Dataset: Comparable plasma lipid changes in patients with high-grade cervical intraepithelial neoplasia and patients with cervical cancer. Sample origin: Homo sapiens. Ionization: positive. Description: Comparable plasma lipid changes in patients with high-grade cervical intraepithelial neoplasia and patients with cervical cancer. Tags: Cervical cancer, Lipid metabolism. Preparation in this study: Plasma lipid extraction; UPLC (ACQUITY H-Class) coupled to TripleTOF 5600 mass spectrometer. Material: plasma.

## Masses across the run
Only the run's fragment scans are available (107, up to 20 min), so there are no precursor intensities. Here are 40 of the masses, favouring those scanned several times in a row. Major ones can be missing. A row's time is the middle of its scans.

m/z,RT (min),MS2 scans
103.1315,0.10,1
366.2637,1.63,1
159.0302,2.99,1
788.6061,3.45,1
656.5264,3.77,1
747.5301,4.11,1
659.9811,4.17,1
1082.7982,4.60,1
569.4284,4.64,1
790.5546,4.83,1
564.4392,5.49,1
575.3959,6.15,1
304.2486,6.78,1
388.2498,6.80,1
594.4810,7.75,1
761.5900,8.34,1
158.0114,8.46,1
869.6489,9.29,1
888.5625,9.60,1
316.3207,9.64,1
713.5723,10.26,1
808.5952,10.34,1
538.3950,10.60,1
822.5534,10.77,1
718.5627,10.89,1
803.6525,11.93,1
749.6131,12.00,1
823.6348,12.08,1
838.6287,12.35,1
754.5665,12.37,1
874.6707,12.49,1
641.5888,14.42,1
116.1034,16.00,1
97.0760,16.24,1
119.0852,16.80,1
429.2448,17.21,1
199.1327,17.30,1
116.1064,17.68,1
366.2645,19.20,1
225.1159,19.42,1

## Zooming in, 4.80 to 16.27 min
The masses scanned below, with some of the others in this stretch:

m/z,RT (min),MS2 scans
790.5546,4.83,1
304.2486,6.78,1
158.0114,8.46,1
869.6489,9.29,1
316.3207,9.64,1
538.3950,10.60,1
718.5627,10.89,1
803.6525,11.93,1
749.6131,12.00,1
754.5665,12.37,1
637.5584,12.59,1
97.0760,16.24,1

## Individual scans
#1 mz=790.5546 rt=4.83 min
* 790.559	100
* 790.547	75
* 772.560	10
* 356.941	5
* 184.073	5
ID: Tentative composition C42H81NO10P+.

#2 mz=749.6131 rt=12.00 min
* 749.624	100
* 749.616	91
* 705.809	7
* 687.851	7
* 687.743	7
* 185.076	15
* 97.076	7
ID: Tentative composition C41H86N2O7P+. This scan alone may not settle the call.

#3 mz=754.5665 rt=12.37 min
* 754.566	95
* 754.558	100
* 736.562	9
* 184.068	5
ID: Tentatively the lipid PC O-33:1 (C41H82NO7P, [M+Na]+). This ion alone may not settle the call.
Peak formulas, by exact mass: 754.566 = C41H82NNaO7P+ (precursor); 736.562 = C41H80NNaO6P+ (H2O lost)

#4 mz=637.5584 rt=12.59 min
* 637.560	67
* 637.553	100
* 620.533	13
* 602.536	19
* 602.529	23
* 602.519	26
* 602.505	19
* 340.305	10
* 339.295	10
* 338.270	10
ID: Tentative composition C39H74NO5+. Class: Glycerolipids. The selected precursor is its M+1 isotope peak.

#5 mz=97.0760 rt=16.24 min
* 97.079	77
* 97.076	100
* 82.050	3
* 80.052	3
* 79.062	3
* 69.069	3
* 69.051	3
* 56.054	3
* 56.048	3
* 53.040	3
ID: Tentative composition C5H9N2+.

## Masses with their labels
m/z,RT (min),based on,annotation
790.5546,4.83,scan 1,tentatively C42H81NO10P+
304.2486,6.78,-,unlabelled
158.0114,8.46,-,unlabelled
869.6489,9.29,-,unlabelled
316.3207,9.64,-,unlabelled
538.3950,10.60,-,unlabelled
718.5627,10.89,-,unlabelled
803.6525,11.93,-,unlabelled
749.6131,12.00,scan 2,tentatively C41H86N2O7P+
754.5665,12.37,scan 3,"tentatively PC O-33:1, C41H82NO7P [M+Na]+"
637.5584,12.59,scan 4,perhaps an isotope peak of C39H74NO5+
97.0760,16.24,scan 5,tentatively C5H9N2+